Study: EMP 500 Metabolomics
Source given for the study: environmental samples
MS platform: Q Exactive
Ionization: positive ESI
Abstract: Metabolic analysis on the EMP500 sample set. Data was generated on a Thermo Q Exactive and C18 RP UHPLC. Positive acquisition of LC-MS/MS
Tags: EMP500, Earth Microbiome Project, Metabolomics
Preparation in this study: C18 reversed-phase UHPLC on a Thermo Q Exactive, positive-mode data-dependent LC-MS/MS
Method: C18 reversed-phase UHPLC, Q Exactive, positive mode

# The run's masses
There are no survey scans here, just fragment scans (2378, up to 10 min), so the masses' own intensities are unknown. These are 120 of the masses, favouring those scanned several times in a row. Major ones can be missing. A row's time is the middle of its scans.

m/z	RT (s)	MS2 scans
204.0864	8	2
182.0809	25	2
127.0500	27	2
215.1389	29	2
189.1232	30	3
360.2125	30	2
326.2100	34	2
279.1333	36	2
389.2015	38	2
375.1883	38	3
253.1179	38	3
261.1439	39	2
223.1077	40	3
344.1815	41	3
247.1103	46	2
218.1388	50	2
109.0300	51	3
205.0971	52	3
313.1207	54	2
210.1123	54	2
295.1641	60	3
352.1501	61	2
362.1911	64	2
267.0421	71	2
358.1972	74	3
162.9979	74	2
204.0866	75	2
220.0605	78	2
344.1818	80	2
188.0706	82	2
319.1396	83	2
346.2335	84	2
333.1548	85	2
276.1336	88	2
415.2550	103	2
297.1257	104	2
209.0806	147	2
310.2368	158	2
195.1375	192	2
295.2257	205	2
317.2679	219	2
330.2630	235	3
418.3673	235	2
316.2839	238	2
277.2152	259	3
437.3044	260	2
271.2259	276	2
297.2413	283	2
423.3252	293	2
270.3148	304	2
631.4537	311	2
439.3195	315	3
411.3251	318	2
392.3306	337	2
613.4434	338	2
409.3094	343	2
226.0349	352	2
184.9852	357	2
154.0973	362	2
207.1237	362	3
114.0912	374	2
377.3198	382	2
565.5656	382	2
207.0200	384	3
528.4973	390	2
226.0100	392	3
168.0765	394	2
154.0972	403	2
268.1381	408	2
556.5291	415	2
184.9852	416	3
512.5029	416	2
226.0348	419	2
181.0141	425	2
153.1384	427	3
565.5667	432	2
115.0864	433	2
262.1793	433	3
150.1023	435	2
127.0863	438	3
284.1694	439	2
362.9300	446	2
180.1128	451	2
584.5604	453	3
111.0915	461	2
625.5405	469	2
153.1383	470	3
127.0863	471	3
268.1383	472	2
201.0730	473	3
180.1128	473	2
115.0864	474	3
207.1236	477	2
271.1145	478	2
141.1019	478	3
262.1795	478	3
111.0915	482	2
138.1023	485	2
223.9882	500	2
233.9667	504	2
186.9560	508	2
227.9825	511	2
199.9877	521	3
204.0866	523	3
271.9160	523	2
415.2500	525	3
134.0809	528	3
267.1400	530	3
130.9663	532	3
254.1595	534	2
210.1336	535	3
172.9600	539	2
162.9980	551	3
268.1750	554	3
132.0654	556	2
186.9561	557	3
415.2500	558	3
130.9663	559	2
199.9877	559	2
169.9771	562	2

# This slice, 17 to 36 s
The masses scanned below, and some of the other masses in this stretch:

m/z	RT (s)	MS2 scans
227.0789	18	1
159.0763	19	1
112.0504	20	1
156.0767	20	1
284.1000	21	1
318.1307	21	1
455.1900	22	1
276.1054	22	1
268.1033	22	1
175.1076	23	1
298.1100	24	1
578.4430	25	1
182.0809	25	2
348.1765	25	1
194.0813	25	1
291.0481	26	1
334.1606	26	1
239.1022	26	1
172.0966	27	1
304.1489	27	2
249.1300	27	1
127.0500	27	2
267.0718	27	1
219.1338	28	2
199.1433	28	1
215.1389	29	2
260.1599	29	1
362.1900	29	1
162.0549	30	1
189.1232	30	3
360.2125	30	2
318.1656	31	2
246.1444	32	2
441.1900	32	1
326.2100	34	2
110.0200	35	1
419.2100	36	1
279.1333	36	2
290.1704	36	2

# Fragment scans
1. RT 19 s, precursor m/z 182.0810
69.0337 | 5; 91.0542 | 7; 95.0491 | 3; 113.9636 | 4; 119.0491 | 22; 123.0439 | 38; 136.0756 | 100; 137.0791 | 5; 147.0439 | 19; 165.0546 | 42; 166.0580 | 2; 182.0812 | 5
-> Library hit: Tyrosine; C9H11NO3; [M+H]+; NC(Cc1ccc(O)cc1)C(=O)O.
Annotated peaks: 91.0542: C7H7+ loss of C2H5NO3; 95.0491: C6H7O+ loss of C3H5NO2; 119.0491: C8H7O+ loss of CH5NO2; 123.0439: C7H7O2+ loss of C2H5NO; 136.0756: C8H10NO+ loss of CH2O2; 147.0439: C9H7O2+ loss of H2O + NH3; 165.0546: C9H9O3+ loss of NH3; 182.0812: C9H12NO3+ precursor

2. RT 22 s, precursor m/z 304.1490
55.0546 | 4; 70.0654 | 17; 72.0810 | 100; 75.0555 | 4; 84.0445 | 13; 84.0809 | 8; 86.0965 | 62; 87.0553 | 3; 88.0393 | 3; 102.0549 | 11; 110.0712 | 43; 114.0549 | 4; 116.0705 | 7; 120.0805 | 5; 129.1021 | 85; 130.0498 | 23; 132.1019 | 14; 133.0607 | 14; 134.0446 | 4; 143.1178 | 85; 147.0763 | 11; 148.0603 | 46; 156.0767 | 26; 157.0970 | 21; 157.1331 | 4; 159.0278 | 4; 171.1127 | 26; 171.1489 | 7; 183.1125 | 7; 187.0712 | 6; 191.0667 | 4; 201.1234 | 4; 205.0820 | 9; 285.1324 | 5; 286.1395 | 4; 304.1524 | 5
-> Likely formula C12H21N3O6 ([M+H]+, ion C12H22N3O6+).
Annotated peaks: 70.0654: C4H8N+; 72.0810: C4H10N+; 75.0555: C2H7N2O+; 84.0445: C4H6NO+; 84.0809: C5H10N+; 86.0965: C5H12N+; 102.0549: C4H8NO2+; 110.0712: C5H8N3+; 116.0705: C5H10NO2+; 120.0805: C8H10N+; 129.1021: C6H13N2O+; 130.0498: C5H8NO3+; 132.1019: C6H14NO2+; 133.0607: C4H9N2O3+; 143.1178: C7H15N2O+; 147.0763: C5H11N2O3+; 148.0603: C5H10NO4+; 156.0767: C6H10N3O2+; 157.0970: C7H13N2O2+; 171.1127: C8H15N2O2+; 171.1489: C9H19N2O+; 183.1125: C9H15N2O2+; 187.0712: C7H11N2O4+; 191.0667: C6H11N2O5+; 205.0820: C7H13N2O5+ loss of C5H9NO; 304.1524: C12H22N3O6+ precursor
Possible structures for C12H21N3O6 [M+H]+ (probability): 0.43 Val-Gly-Glu, CC(C)C(N)C(=O)NCC(=O)NC(CCC(=O)O)C(=O)O; 0.03 Gly-Val-Glu, CC(C)C(NC(=O)CN)C(=O)NC(CCC(=O)O)C(=O)O; 0.54 not listed

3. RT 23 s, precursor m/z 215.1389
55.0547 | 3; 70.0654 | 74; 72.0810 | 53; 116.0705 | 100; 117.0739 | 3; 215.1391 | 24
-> Valylproline, C10H18N2O3, [M+H]+, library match (level 2). SMILES O=C(O)C1CCCN1C(=O)C(N)C(C)C.
Annotated peaks: 55.0547: C4H7+; 70.0654: C4H8N+ pyrrolinium (proline/pyrrolidine immonium); 72.0810: C4H10N+ valine immonium; 116.0705: C5H10NO2+ loss of C5H9NO; 215.1391: C10H19N2O3+ precursor

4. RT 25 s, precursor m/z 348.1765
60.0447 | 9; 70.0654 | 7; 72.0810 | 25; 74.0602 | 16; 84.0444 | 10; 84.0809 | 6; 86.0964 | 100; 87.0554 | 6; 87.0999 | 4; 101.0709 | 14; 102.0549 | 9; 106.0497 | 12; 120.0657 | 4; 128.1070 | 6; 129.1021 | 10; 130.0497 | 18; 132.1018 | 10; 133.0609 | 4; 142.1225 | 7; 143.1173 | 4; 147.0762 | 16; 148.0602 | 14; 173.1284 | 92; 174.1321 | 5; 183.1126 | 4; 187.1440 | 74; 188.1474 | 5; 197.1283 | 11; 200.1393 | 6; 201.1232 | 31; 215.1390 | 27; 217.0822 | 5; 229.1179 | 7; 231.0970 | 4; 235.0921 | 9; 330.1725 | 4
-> Likely formula C14H25N3O7 ([M+H]+, ion C14H26N3O7+).
Annotated peaks: 60.0447: C2H6NO+; 70.0654: C4H8N+; 72.0810: C4H10N+; 74.0602: C3H8NO+; 84.0444: C4H6NO+; 84.0809: C5H10N+; 86.0964: C5H12N+; 87.0554: C3H7N2O+; 101.0709: C4H9N2O+; 102.0549: C4H8NO2+; 106.0497: C3H8NO3+; 128.1070: C7H14NO+; 129.1021: C6H13N2O+; 130.0497: C5H8NO3+; 132.1018: C6H14NO2+; 142.1225: C8H16NO+; 147.0762: C5H11N2O3+; 148.0602: C5H10NO4+; 173.1284: C8H17N2O2+; 183.1126: C9H15N2O2+; 187.1440: C9H19N2O2+; 197.1283: C10H17N2O2+; 200.1393: C9H18N3O2+; 201.1232: C9H17N2O3+; 215.1390: C10H19N2O3+; 217.0822: C8H13N2O5+; 229.1179: C10H17N2O4+; 235.0921: C8H15N2O6+
Possible structures for C14H25N3O7 [M+H]+ (probability): 0.14 Leu-Ser-Glu, CC(C)CC(N)C(=O)NC(CO)C(=O)NC(CCC(=O)O)C(=O)O; 0.86 not listed

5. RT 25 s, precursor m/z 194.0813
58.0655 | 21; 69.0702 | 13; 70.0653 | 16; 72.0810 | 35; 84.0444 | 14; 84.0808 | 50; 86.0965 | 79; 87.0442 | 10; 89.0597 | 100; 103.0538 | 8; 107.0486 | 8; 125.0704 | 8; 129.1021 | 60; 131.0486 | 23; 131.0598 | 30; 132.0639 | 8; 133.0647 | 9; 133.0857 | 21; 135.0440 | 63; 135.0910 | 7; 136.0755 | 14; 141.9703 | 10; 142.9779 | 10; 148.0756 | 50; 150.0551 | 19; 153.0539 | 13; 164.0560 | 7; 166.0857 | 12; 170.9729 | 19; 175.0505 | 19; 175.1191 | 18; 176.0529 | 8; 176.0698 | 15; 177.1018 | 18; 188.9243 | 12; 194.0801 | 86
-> Composition C10H12NO3+; not identified further.
Annotated peaks: 58.0655: C3H8N+; 69.0702: C5H9+; 70.0653: C4H8N+; 84.0444: C4H6NO+; 87.0442: C4H7O2+; 89.0597: C4H9O2+; 103.0538: C8H7+ loss of C2H5NO3; 107.0486: C7H7O+ loss of C3H5NO2; 131.0486: C9H7O+ loss of CH5NO2; 135.0440: C8H7O2+ loss of C2H5NO; 136.0755: C8H10NO+ loss of C2H2O2; 148.0756: C9H10NO+ loss of CH2O2; 150.0551: C8H8NO2+ loss of C2H4O; 153.0539: C8H9O3+ loss of C2H3N; 166.0857: C9H12NO2+ loss of CO; 176.0698: C10H10NO2+ loss of H2O; 194.0801: C10H12NO3+ precursor

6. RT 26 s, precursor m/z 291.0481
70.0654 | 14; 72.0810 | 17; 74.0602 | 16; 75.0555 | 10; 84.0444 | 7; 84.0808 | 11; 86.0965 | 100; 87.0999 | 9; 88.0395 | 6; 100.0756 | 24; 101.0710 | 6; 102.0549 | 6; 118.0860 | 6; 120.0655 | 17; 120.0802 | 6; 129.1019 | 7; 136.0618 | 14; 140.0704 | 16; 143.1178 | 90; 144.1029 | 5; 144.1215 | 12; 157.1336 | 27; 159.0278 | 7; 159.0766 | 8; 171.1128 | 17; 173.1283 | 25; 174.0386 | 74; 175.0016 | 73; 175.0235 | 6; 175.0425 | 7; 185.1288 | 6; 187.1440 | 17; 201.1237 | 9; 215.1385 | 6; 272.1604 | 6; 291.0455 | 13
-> Tentative composition C10H12KN4O4+. Another ion of the same compound would help confirm this.

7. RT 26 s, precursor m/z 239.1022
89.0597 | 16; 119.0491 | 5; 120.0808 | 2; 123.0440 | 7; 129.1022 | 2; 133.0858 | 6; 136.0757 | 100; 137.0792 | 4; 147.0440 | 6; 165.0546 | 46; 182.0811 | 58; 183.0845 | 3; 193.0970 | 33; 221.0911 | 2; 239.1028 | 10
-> C11H14N2O4, seen as [M+H]+. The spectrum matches Gly-Tyr, NCC(=O)NC(Cc1ccc(O)cc1)C(=O)O (MSI level 2).
Annotated peaks: 119.0491: C8H7O+; 120.0808: C8H10N+ phenylalanine immonium; 123.0440: C7H7O2+; 136.0757: C8H10NO+ tyrosine immonium; 147.0440: C9H7O2+ loss of C2H8N2O2; 165.0546: C9H9O3+ loss of C2H6N2O; 182.0811: C9H12NO3+ loss of C2H3NO; 193.0970: C10H13N2O2+ loss of CH2O2; 221.0911: C11H13N2O3+ loss of H2O; 239.1028: C11H15N2O4+ precursor

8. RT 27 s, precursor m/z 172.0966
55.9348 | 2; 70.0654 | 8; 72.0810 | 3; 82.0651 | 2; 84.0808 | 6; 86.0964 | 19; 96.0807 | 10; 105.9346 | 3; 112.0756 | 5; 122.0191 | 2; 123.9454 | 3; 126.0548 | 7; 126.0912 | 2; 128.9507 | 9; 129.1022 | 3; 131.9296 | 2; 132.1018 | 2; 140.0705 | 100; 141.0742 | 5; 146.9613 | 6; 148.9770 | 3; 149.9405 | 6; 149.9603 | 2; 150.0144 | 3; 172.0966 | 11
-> Composition C8H14NO3+; not identified further.
Annotated peaks: 70.0654: C4H8N+; 84.0808: C5H10N+ loss of C3H4O3; 86.0964: C5H12N+ loss of C3H2O3; 96.0807: C6H10N+ loss of C2H4O3; 112.0756: C6H10NO+ loss of C2H4O2; 126.0548: C6H8NO2+ loss of C2H6O; 140.0705: C7H10NO2+ loss of CH4O; 172.0966: C8H14NO3+ precursor

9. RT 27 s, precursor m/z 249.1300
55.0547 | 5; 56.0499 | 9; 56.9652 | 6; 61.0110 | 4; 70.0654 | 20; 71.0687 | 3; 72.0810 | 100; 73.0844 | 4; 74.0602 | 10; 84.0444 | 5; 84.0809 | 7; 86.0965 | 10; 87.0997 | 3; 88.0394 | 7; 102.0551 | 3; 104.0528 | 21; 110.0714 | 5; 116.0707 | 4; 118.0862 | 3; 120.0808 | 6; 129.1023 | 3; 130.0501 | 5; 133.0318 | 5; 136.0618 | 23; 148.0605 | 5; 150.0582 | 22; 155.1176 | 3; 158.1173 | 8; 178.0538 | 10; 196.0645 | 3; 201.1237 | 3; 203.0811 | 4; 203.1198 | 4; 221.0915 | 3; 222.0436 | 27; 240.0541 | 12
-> Small ions: 55.0547 C4H7+.

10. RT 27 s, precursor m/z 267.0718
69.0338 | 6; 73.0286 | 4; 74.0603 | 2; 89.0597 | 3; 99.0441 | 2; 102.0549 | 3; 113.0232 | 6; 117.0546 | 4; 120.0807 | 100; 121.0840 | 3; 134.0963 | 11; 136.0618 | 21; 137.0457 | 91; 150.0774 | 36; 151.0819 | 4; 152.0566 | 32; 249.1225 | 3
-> Likely formula C10H10N4O5 ([M+H]+, ion C10H11N4O5+).
Annotated peaks: 69.0338: C4H5O+; 113.0232: C5H5O3+; 120.0807: C8H10N+; 137.0457: C5H5N4O+
Possible structures for C10H10N4O5 [M+H]+ (probability): 0.10 O=CC(CO)OC(C=O)n1cnc2c(=O)[nH]cnc21; 0.90 not listed

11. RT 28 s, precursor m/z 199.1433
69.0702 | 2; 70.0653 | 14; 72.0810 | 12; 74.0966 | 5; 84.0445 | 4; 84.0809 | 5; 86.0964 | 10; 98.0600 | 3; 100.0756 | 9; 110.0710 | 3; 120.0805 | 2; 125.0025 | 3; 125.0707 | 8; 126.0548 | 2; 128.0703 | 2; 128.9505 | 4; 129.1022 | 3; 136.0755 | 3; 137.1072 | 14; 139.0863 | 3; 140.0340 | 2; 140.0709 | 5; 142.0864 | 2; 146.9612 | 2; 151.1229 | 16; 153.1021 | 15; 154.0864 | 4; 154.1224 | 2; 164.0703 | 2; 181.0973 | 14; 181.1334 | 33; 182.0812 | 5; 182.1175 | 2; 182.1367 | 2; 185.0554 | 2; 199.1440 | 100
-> Composition C10H19N2O2+; not identified further.
Annotated peaks: 69.0702: C5H9+; 70.0653: C4H8N+; 72.0810: C4H10N+; 74.0966: C4H12N+; 84.0445: C4H6NO+; 84.0809: C5H10N+; 86.0964: C5H12N+; 98.0600: C5H8NO+; 100.0756: C5H10NO+ loss of C5H9NO; 120.0805: C8H10N+; 125.0707: C6H9N2O+ loss of C4H10O; 126.0548: C6H8NO2+ loss of C4H11N; 128.0703: C6H10NO2+ loss of C4H9N; 129.1022: C6H13N2O+ loss of C4H6O; 136.0755: C8H10NO+; 137.1072: C8H13N2+ loss of C2H6O2; 139.0863: C7H11N2O+ loss of C3H8O; 140.0709: C7H10NO2+ loss of C3H9N; 142.0864: C7H12NO2+ loss of C3H7N; 151.1229: C9H15N2+ loss of CH4O2; 153.1021: C8H13N2O+ loss of C2H6O; 154.0864: C8H12NO2+ loss of C2H7N; 154.1224: C9H16NO+ loss of CH3NO; 181.1334: C10H17N2O+ loss of H2O; 182.1175: C10H16NO2+ loss of NH3; 199.1440: C10H19N2O2+ precursor

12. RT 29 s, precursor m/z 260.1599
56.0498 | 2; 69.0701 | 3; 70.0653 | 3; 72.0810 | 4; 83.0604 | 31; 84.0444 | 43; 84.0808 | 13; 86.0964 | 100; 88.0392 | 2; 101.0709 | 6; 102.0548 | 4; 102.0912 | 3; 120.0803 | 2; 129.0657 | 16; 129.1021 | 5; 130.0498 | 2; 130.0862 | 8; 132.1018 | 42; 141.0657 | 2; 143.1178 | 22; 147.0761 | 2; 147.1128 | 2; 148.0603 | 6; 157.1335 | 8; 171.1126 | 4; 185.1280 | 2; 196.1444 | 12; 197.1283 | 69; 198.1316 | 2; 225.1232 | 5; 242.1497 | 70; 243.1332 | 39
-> Likely formula C11H21N3O4 ([M+H]+, ion C11H22N3O4+).
Annotated peaks: 83.0604: C4H7N2+; 84.0444: C4H6NO+; 84.0808: C5H10N+; 86.0964: C5H12N+; 101.0709: C4H9N2O+; 102.0548: C4H8NO2+; 129.0657: C5H9N2O2+; 129.1021: C6H13N2O+; 130.0862: C6H12NO2+; 132.1018: C6H14NO2+; 143.1178: C7H15N2O+; 148.0603: C5H10NO4+; 157.1335: C8H17N2O+; 171.1126: C8H15N2O2+ loss of C3H7NO2; 196.1444: C10H18N3O+ loss of CH2O2 + H2O; 197.1283: C10H17N2O2+ loss of CH5NO2; 225.1232: C11H17N2O3+ loss of H2O + NH3; 242.1497: C11H20N3O3+ loss of H2O; 243.1332: C11H19N2O4+ loss of NH3
Possible structures for C11H21N3O4 [M+H]+ (probability): 0.10 Gln-Ile, CCC(C)C(NC(=O)C(N)CCC(N)=O)C(=O)O; 0.06 Gln-Leu, CC(C)CC(NC(=O)C(N)CCC(N)=O)C(=O)O; 0.84 not listed

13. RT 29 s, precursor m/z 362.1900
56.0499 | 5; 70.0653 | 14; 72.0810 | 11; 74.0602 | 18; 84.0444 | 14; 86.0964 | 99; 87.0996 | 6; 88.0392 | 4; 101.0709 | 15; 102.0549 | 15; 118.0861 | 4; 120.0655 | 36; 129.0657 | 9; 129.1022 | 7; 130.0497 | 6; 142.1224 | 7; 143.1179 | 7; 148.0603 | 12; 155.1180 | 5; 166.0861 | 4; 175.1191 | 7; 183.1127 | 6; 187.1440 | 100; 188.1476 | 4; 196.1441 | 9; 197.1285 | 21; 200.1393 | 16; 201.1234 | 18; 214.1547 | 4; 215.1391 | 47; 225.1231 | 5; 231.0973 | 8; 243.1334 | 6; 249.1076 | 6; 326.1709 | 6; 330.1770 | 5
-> Likely formula C15H27N3O7 ([M+H]+, ion C15H28N3O7+). Likely class: Polypeptides.
Annotated peaks: 56.0499: C3H6N+; 70.0653: C4H8N+; 72.0810: C4H10N+; 74.0602: C3H8NO+; 84.0444: C4H6NO+; 86.0964: C5H12N+; 88.0392: C3H6NO2+; 101.0709: C4H9N2O+; 102.0549: C4H8NO2+; 120.0655: C4H10NO3+; 129.0657: C5H9N2O2+; 129.1022: C6H13N2O+; 130.0497: C5H8NO3+; 142.1224: C8H16NO+; 143.1179: C7H15N2O+; 148.0603: C5H10NO4+; 155.1180: C8H15N2O+; 183.1127: C9H15N2O2+; 187.1440: C9H19N2O2+; 196.1441: C10H18N3O+; 197.1285: C10H17N2O2+; 200.1393: C9H18N3O2+; 201.1234: C9H17N2O3+; 214.1547: C10H20N3O2+; 215.1391: C10H19N2O3+; 225.1231: C11H17N2O3+; 231.0973: C9H15N2O5+; 243.1334: C11H19N2O4+; 249.1076: C9H17N2O6+; 326.1709: C15H24N3O5+ loss of 2 H2O
Possible structures for C15H27N3O7 [M+H]+ (probability): 0.12 Leu-Thr-Glu, CC(C)CC(N)C(=O)NC(C(=O)NC(CCC(=O)O)C(=O)O)C(C)O; 0.09 Ile-Thr-Glu, CCC(C)C(N)C(=O)NC(C(=O)NC(CCC(=O)O)C(=O)O)C(C)O; 0.79 not listed

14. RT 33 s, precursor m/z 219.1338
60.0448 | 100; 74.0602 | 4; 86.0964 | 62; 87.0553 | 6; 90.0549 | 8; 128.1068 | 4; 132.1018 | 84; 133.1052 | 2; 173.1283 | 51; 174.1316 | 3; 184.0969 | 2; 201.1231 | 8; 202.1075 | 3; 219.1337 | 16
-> Neutral formula C9H18N2O4 ([M+H]+); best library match Serylleucine, SMILES C(CC(C)C)(NC(=O)C(N)CO)C(=O)O. Stereochemistry is not determined.
Annotated peaks: 60.0448: C2H6NO+; 86.0964: C5H12N+; 87.0553: C3H7N2O+; 90.0549: C3H8NO2+; 128.1068: C7H14NO+ loss of C2H5NO3; 132.1018: C6H14NO2+ loss of C3H5NO2; 173.1283: C8H17N2O2+ loss of CH2O2; 184.0969: C9H14NO3+ loss of H2O + NH3; 201.1231: C9H17N2O3+ loss of H2O; 202.1075: C9H16NO4+ loss of NH3; 219.1337: C9H19N2O4+ precursor

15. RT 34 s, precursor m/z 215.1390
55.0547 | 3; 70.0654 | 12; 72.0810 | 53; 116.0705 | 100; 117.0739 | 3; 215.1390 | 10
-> Level 2: Valylproline | C10H18N2O3 | [M+H]+ | CC(C)C(N)C(=O)N1CCCC1C(=O)O.
Annotated peaks: 55.0547: C4H7+; 70.0654: C4H8N+ pyrrolinium (proline/pyrrolidine immonium); 72.0810: C4H10N+ valine immonium; 116.0705: C5H10NO2+ loss of C5H9NO; 215.1390: C10H19N2O3+ precursor

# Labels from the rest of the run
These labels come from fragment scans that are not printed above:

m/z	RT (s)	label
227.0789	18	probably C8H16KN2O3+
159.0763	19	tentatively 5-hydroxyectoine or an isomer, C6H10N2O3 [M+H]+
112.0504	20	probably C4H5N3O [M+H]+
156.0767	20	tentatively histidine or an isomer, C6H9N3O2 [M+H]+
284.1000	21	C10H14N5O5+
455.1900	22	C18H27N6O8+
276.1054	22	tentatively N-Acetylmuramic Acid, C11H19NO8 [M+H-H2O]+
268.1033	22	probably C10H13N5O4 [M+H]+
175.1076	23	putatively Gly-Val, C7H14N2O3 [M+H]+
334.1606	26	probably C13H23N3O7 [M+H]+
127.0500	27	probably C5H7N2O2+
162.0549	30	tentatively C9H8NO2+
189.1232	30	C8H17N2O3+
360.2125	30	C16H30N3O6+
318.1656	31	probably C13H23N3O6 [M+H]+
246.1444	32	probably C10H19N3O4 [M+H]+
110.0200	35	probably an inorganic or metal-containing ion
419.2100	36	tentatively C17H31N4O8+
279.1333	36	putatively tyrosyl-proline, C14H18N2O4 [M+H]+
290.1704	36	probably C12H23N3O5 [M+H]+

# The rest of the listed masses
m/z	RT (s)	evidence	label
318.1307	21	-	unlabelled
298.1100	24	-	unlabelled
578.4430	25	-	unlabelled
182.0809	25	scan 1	putatively Tyrosine, C9H11NO3 [M+H]+
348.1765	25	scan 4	probably C14H25N3O7 [M+H]+
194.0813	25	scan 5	C10H12NO3+
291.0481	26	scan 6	tentatively C10H12KN4O4+
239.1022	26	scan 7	putatively Gly-Tyr, C11H14N2O4 [M+H]+
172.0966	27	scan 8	C8H14NO3+
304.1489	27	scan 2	probably C12H21N3O6 [M+H]+
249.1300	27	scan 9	unlabelled
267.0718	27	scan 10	probably C10H10N4O5 [M+H]+
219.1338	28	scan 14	putatively Serylleucine or an isomer, C9H18N2O4 [M+H]+
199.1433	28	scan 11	C10H19N2O2+
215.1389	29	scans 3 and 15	putatively Valylproline, C10H18N2O3 [M+H]+
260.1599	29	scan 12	probably C11H21N3O4 [M+H]+
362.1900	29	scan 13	probably C15H27N3O7 [M+H]+
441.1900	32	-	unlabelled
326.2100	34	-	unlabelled